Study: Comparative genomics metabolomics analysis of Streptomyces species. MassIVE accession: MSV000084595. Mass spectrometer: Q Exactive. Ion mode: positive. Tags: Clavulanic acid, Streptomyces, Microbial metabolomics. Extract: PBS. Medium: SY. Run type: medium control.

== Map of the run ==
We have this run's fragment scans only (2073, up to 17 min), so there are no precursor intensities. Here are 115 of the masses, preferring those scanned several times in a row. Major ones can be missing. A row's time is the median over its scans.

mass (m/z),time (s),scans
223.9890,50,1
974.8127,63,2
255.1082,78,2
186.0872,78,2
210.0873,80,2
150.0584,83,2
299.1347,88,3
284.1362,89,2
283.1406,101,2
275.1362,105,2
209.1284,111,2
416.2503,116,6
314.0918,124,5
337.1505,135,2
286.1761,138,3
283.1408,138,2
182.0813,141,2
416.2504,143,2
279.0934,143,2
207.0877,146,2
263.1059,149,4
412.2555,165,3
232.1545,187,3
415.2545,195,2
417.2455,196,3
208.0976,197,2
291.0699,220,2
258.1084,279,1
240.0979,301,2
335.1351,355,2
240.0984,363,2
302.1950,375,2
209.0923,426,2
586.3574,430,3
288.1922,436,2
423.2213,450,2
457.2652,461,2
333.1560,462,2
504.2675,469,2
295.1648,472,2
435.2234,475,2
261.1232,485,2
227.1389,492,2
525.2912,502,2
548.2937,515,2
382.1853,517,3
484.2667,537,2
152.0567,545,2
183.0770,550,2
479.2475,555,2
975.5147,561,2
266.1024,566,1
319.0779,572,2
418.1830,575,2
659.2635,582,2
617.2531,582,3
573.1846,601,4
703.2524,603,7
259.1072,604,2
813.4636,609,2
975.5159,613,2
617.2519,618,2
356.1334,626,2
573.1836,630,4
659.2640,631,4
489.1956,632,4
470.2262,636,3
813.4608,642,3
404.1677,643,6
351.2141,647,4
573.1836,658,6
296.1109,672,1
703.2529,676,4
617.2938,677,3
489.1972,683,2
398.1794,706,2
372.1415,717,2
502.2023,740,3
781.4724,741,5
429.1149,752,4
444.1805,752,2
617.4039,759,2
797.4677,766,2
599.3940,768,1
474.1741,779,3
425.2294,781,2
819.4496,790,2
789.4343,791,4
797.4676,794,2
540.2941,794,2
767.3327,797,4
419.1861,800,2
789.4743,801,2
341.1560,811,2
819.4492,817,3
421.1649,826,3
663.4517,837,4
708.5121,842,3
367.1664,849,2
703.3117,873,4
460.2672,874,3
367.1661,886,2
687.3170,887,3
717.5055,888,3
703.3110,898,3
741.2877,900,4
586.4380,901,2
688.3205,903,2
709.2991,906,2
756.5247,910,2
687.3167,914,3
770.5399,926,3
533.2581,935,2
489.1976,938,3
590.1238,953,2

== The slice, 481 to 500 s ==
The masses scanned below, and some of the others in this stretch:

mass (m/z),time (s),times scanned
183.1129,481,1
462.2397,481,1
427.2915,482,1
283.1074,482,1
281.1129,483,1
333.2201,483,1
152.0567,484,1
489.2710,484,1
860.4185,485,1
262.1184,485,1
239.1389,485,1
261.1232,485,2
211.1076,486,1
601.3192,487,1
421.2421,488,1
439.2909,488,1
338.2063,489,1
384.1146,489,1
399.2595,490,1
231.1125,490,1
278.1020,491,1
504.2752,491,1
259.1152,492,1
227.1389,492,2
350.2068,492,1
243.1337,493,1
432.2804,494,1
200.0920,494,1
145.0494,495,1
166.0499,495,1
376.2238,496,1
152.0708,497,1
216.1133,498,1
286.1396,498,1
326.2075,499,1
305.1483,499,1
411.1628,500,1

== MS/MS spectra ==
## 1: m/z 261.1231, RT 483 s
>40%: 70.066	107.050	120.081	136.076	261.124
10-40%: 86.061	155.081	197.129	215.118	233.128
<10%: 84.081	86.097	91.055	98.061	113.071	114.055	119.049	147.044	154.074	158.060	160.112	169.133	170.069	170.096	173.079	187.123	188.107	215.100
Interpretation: C14H16N2O3, [M+H]+: cyclo(tyrosyl-prolyl) or an isomer (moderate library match). O=C1C(Cc2ccc(O)cc2)N=C(O)C2CCCN12. (Organic acids and derivatives / Carboxylic acids and derivatives)

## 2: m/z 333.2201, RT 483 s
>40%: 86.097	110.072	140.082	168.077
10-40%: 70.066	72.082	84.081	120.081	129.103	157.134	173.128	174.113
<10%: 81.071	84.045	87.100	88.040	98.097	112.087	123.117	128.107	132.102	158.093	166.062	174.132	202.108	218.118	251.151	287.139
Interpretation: Low-mass fragments fit 174.113 C8H16NO3+, 110.072 C5H8N3+, 86.097 C5H12N+, 84.081 C5H10N+, 70.066 C4H8N+. No confident formula. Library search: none.

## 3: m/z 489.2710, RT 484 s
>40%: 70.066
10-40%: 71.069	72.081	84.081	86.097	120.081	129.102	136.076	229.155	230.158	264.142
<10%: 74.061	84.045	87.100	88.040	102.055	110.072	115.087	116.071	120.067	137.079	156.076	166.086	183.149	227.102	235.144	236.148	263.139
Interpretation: Low-mass fragments fit 136.076 C8H10NO+, 86.097 C5H12N+, 84.081 C5H10N+, 72.081 C4H10N+, 70.066 C4H8N+. Formula candidates: C25H37N4O6+ 0.14. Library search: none.

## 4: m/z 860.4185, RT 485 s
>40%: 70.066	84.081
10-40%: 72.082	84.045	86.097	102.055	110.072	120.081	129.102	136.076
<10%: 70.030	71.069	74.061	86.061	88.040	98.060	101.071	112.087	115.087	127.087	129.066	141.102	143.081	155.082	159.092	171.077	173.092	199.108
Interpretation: Low-mass fragments fit 129.102 C6H13N2O+, 86.097 C5H12N+, 84.081 C5H10N+, 84.045 C4H6NO+, 70.066 C4H8N+. No confident formula. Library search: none.

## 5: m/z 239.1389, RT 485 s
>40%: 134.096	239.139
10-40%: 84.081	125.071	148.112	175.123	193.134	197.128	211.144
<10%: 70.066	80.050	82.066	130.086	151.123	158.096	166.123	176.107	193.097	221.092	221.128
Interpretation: Likely formula C12H18N2O3 ([M+H]+, ion C12H19N2O3+). Confidence 0.96. Class: Carboxylic acids and derivatives.
Structure candidates for C12H18N2O3 [M+H]+, most likely first:
- CC(=O)NC(CCCCn1cccc1)C(=O)O (in silico) 0.13
- CC(=O)c1cccn1CCCCC(N)C(=O)O (in silico) 0.06
- none of these 0.81

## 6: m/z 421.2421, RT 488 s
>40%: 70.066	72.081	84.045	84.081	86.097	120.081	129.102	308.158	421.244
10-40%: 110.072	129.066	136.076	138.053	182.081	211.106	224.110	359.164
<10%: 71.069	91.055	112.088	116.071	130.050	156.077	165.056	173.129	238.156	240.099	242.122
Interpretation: Likely formula C19H34N4O5 ([M+Na]+, ion C19H34N4NaO5+). Another ion of the same compound would help confirm this. Confidence 0.81.

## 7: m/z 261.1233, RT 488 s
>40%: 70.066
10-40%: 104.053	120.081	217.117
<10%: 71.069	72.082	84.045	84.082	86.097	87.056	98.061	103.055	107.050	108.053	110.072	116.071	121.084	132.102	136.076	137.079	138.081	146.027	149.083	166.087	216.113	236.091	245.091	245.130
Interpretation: Likely formula C14H16N2O3 ([M+H]+, ion C14H17N2O3+). Confidence 0.96. Class: Carboxylic acids and derivatives.
Structure candidates for C14H16N2O3 [M+H]+, most likely first:
- cyclo(tyrosyl-prolyl), O=C1NC(Cc2ccc(O)cc2)C(=O)N2CCCC12 0.36
- none of these 0.64

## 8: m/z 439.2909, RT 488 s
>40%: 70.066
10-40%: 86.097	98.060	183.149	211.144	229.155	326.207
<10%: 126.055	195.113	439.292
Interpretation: Assigned product ions: 326.207 C16H28N3O4+, 229.155 C11H21N2O3+, 211.144 C11H19N2O2+, 183.149 C10H19N2O+, 86.097 C5H12N+, 70.066 C4H8N+. Likely formula C22H38N4O5 ([M+H]+, ion C22H39N4O5+). Confidence 1.00. Class: Polypeptides.
Structure candidates for C22H38N4O5 [M+H]+, most likely first:
- CC(C)CC(N)C(=O)N1CCCC1C(=O)N1CCCC1C(=O)NC(CC(C)C)C(=O)O 0.04
- CCC(C)C(NC(=O)C1CCCN1C(=O)C1CCCN1C(=O)C(N)CC(C)C)C(=O)O (in silico) 0.04
- CCC(C)C(N)C(=O)N1CCCC1C(=O)N1CCCC1C(=O)NC(C(=O)O)C(C)CC (in silico) 0.03
- CCC(C)C(N)C(=O)N1CCCC1C(=O)N1CCCC1C(=O)NC(CC(C)C)C(=O)O (in silico) 0.03
- none of these 0.86

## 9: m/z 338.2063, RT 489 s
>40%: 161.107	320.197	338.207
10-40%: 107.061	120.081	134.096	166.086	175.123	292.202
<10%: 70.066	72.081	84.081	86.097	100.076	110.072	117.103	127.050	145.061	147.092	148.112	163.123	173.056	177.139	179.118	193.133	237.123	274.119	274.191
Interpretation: Losses from the precursor: H2O to 320.197, CH2O2 to 292.202. Fragment formulas: 320.197 C17H26N3O3+, 175.123 C11H15N2+, 161.107 C10H13N2+. Likely formula C17H27N3O4 ([M+H]+, ion C17H28N3O4+). Confidence 0.81. Class: Carboxylic acids and derivatives.

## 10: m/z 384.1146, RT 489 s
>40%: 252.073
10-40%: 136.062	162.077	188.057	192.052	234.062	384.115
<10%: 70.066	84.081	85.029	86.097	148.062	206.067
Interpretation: Assigned product ions: 162.077 C7H8N5+, 136.062 C5H6N5+. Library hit: S-N6-succinyladenosine; C14H17N5O8; [M+H]+; O=C(O)CC(Nc1ncnc2c1ncn2C1OC(CO)C(O)C1O)C(=O)O.

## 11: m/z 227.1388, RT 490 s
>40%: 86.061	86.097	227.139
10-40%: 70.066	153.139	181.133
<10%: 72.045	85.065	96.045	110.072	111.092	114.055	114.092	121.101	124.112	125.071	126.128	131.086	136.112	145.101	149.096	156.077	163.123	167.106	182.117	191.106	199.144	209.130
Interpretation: Likely formula C11H18N2O3 ([M+H]+, ion C11H19N2O3+). Confidence 0.97. Class: Carboxylic acids and derivatives.
Structure candidates for C11H18N2O3 [M+H]+, most likely first:
- CC(C)CC1NC(=O)C2C(O)CCN2C1=O 0.27
- cyclo(L-Leu-L-4-Hyp), CC(C)CC1NC(=O)C2CC(O)CN2C1=O 0.12
- cyclo(2-Hydroxy-Pro-Leu), CC(C)CC1NC(=O)C2(O)CCCN2C1=O 0.09
- CCC(C)C1NC(=O)C2C(O)CCN2C1=O 0.06
- CC(C)CC1N=C(O)C2CCC(O)N2C1=O 0.06
- none of these 0.40

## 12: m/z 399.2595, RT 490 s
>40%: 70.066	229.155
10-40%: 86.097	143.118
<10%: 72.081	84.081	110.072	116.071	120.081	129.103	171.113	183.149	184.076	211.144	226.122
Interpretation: Elutes with scan 6, and the two masses fit one molecule, C19H34N4O5, as [M+Na]+ there and [M+H]+ here. [M+H]+ of C19H34N4O5; a weak lead is CCC(C)C(NC(=O)C1CCCN1C(=O)C(NC(=O)C(C)N)C(C)C)C(=O)O or something close to it. Confidence 0.52.
Structure candidates for C19H34N4O5 [M+H]+, most likely first:
- CCC(C)C(NC(=O)C1CCCN1C(=O)C(NC(=O)C(C)N)C(C)C)C(=O)O 0.36
- CC(C)CC(NC(=O)C1CCCN1C(=O)C(NC(=O)C(C)N)C(C)C)C(=O)O (in silico) 0.03
- none of these 0.61

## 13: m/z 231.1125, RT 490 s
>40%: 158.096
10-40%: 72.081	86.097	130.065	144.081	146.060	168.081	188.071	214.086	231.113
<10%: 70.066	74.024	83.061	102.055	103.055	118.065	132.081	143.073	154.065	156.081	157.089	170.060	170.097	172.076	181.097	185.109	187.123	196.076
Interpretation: [M+H]+, C13H14N2O2, CC1NC(C(=O)O)Cc2c1[nH]c1ccccc21, Tetrahydroharman-3-carboxylic acid [level 2]. Belongs to Harmala alkaloids.

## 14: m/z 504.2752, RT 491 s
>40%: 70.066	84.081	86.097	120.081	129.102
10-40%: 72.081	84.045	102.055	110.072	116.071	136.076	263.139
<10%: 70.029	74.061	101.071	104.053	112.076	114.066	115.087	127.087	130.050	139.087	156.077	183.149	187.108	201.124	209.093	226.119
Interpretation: Low-mass fragments fit 129.102 C6H13N2O+, 120.081 C8H10N+, 86.097 C5H12N+, 84.081 C5H10N+, 70.066 C4H8N+. No confident formula. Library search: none.

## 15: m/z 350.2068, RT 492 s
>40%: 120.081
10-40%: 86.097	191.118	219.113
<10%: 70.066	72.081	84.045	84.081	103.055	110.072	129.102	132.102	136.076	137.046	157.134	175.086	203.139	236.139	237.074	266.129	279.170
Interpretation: Assigned product ions: 219.113 C12H15N2O2+, 191.118 C11H15N2O+, 120.081 C8H10N+, 86.097 C5H12N+. Likely formula C18H27N3O4 ([M+H]+, ion C18H28N3O4+). Confidence 0.98.
Structure candidates for C18H27N3O4 [M+H]+, most likely first:
- Ala-Phe-Leu, CC(C)CC(NC(=O)C(Cc1ccccc1)NC(=O)C(C)N)C(=O)O 0.16
- Ala-Phe-Ile, CCC(C)C(NC(=O)C(Cc1ccccc1)NC(=O)C(C)N)C(=O)O 0.12
- none of these 0.72

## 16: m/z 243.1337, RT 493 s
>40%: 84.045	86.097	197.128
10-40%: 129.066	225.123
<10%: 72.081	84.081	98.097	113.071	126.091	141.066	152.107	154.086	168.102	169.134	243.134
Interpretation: Likely formula C11H18N2O4 ([M+H]+, ion C11H19N2O4+). Confidence 0.84. Class: Carboxylic acids and derivatives.
Structure candidates for C11H18N2O4 [M+H]+, most likely first:
- 3-(5-butan-2-yl-3,6-dioxopiperazin-2-yl)propanoic acid, CCC(C)C1NC(=O)C(CCC(=O)O)NC1=O 0.04
- PyroglutamylIsoleucine, CCC(C)C(NC(=O)C1CCC(=O)N1)C(=O)O 0.04
- Pyroglutamylleucine, CC(C)CC(NC(=O)C1CCC(=O)N1)C(=O)O 0.04
- none of these 0.88

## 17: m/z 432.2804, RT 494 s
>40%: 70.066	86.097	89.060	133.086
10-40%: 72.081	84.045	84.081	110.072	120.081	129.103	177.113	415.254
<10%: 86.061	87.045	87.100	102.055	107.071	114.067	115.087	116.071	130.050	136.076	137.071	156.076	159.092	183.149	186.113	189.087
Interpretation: Ion formula C18H42NO10+; adduct and structure open. Confidence 1.00. Class: Organooxygen compounds.

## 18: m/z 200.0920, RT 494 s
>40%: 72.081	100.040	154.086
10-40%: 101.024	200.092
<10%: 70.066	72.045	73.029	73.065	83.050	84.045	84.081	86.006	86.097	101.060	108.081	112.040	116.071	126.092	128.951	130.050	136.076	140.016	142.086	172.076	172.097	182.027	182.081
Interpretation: Ion formula C9H14NO4+; adduct and structure open. Confidence 1.00. Class: Carboxylic acids and derivatives.

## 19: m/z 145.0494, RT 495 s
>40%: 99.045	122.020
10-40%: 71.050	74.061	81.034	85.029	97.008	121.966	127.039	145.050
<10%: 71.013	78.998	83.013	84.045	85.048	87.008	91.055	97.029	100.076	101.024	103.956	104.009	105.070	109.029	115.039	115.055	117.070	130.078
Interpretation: Ion formula C6H9O4+; adduct and structure open. Confidence 1.00.

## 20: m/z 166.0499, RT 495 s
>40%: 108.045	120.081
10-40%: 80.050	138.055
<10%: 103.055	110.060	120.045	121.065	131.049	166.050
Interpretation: Losses from the precursor: CO to 138.055, C3H2O3 to 80.050. Likely formula C8H7NO3 ([M+H]+, ion C8H8NO3+). Confidence 0.72.

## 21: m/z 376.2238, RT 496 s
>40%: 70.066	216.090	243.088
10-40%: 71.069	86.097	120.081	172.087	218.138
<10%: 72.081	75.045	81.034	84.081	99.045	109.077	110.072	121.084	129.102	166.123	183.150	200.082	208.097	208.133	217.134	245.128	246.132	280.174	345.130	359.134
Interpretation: Likely formula C20H29N3O4 ([M+H]+, ion C20H30N3O4+). A better scan would help confirm this. Confidence 0.71.
Structure candidates for C20H29N3O4 [M+H]+, most likely first:
- Ile-Phe-Pro, CCC(C)C(N)C(=O)NC(Cc1ccccc1)C(=O)N1CCCC1C(=O)O 0.13
- Leu-Phe-Pro, CC(C)CC(N)C(=O)NC(Cc1ccccc1)C(=O)N1CCCC1C(=O)O 0.07
- Phe-Ile-Pro, CCC(C)C(NC(=O)C(N)Cc1ccccc1)C(=O)N1CCCC1C(=O)O 0.04
- none of these 0.76

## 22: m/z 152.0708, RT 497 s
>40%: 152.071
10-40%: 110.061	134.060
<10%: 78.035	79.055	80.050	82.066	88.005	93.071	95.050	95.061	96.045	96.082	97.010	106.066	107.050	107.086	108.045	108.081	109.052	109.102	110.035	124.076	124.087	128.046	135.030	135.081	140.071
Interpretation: Assigned ions: 134.060 C8H8NO+, 110.061 C6H8NO+. Ion formula C8H10NO2+; adduct and structure open. Confidence 0.99.

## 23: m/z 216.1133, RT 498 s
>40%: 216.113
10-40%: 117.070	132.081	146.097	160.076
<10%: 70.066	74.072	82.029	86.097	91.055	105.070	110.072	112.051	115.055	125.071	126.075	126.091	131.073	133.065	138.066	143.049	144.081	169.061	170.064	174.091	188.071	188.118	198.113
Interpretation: Likely formula C12H13N3O ([M+H]+, ion C12H14N3O+). Confidence 0.92.

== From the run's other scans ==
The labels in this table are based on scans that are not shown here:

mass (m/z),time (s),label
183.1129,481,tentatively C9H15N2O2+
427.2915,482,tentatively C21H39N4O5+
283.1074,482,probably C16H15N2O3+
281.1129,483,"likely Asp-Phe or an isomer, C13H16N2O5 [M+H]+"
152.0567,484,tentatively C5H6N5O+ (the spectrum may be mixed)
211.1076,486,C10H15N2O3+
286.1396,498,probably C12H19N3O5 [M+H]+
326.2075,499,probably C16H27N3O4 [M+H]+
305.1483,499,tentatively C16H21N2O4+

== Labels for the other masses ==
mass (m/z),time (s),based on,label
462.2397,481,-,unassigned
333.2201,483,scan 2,unassigned
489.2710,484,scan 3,unassigned
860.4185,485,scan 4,unassigned
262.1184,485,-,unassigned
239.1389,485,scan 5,probably C12H18N2O3 [M+H]+
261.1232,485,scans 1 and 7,"tentatively cyclo(tyrosyl-prolyl) or an isomer, C14H16N2O3 [M+H]+"
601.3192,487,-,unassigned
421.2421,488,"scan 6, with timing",probably [M+Na]+ of the molecule that gives 399.2595 (C19H34N4O5)
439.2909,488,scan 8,probably C22H38N4O5 [M+H]+
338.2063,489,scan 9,probably C17H27N3O4 [M+H]+
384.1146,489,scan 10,"putatively S-N6-succinyladenosine, C14H17N5O8 [M+H]+"
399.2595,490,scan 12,"tentatively CCC(C)C(NC(=O)C1CCCN1C(=O)C(NC(=O)C(C)N)C(C)C)C(=O)O or an isomer, C19H34N4O5 [M+H]+"
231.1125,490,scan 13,"putatively Tetrahydroharman-3-carboxylic acid, C13H14N2O2 [M+H]+"
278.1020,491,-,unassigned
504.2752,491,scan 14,unassigned
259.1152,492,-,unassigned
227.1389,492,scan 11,probably C11H18N2O3 [M+H]+
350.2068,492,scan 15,probably C18H27N3O4 [M+H]+
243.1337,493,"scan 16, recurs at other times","probably C11H18N2O4 [M+H]+ (perhaps background, or a peak's tail)"
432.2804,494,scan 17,C18H42NO10+
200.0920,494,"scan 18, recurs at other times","C9H14NO4+ (perhaps background, or a peak's tail)"
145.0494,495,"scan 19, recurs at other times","C6H9O4+ (perhaps background, or a peak's tail)"
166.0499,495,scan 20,probably C8H7NO3 [M+H]+
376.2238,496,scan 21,probably C20H29N3O4 [M+H]+
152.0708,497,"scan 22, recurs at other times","C8H10NO2+ (perhaps background, or a peak's tail)"
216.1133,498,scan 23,probably C12H13N3O [M+H]+
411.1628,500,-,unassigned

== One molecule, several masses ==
- At 490 s, 2 masses probably come from one molecule, tentatively CCC(C)C(NC(=O)C1CCCN1C(=O)C(NC(=O)C(C)N)C(C)C)C(=O)O or an isomer (C19H34N4O5): 399.2595 [M+H]+ and 421.2421 [M+Na]+.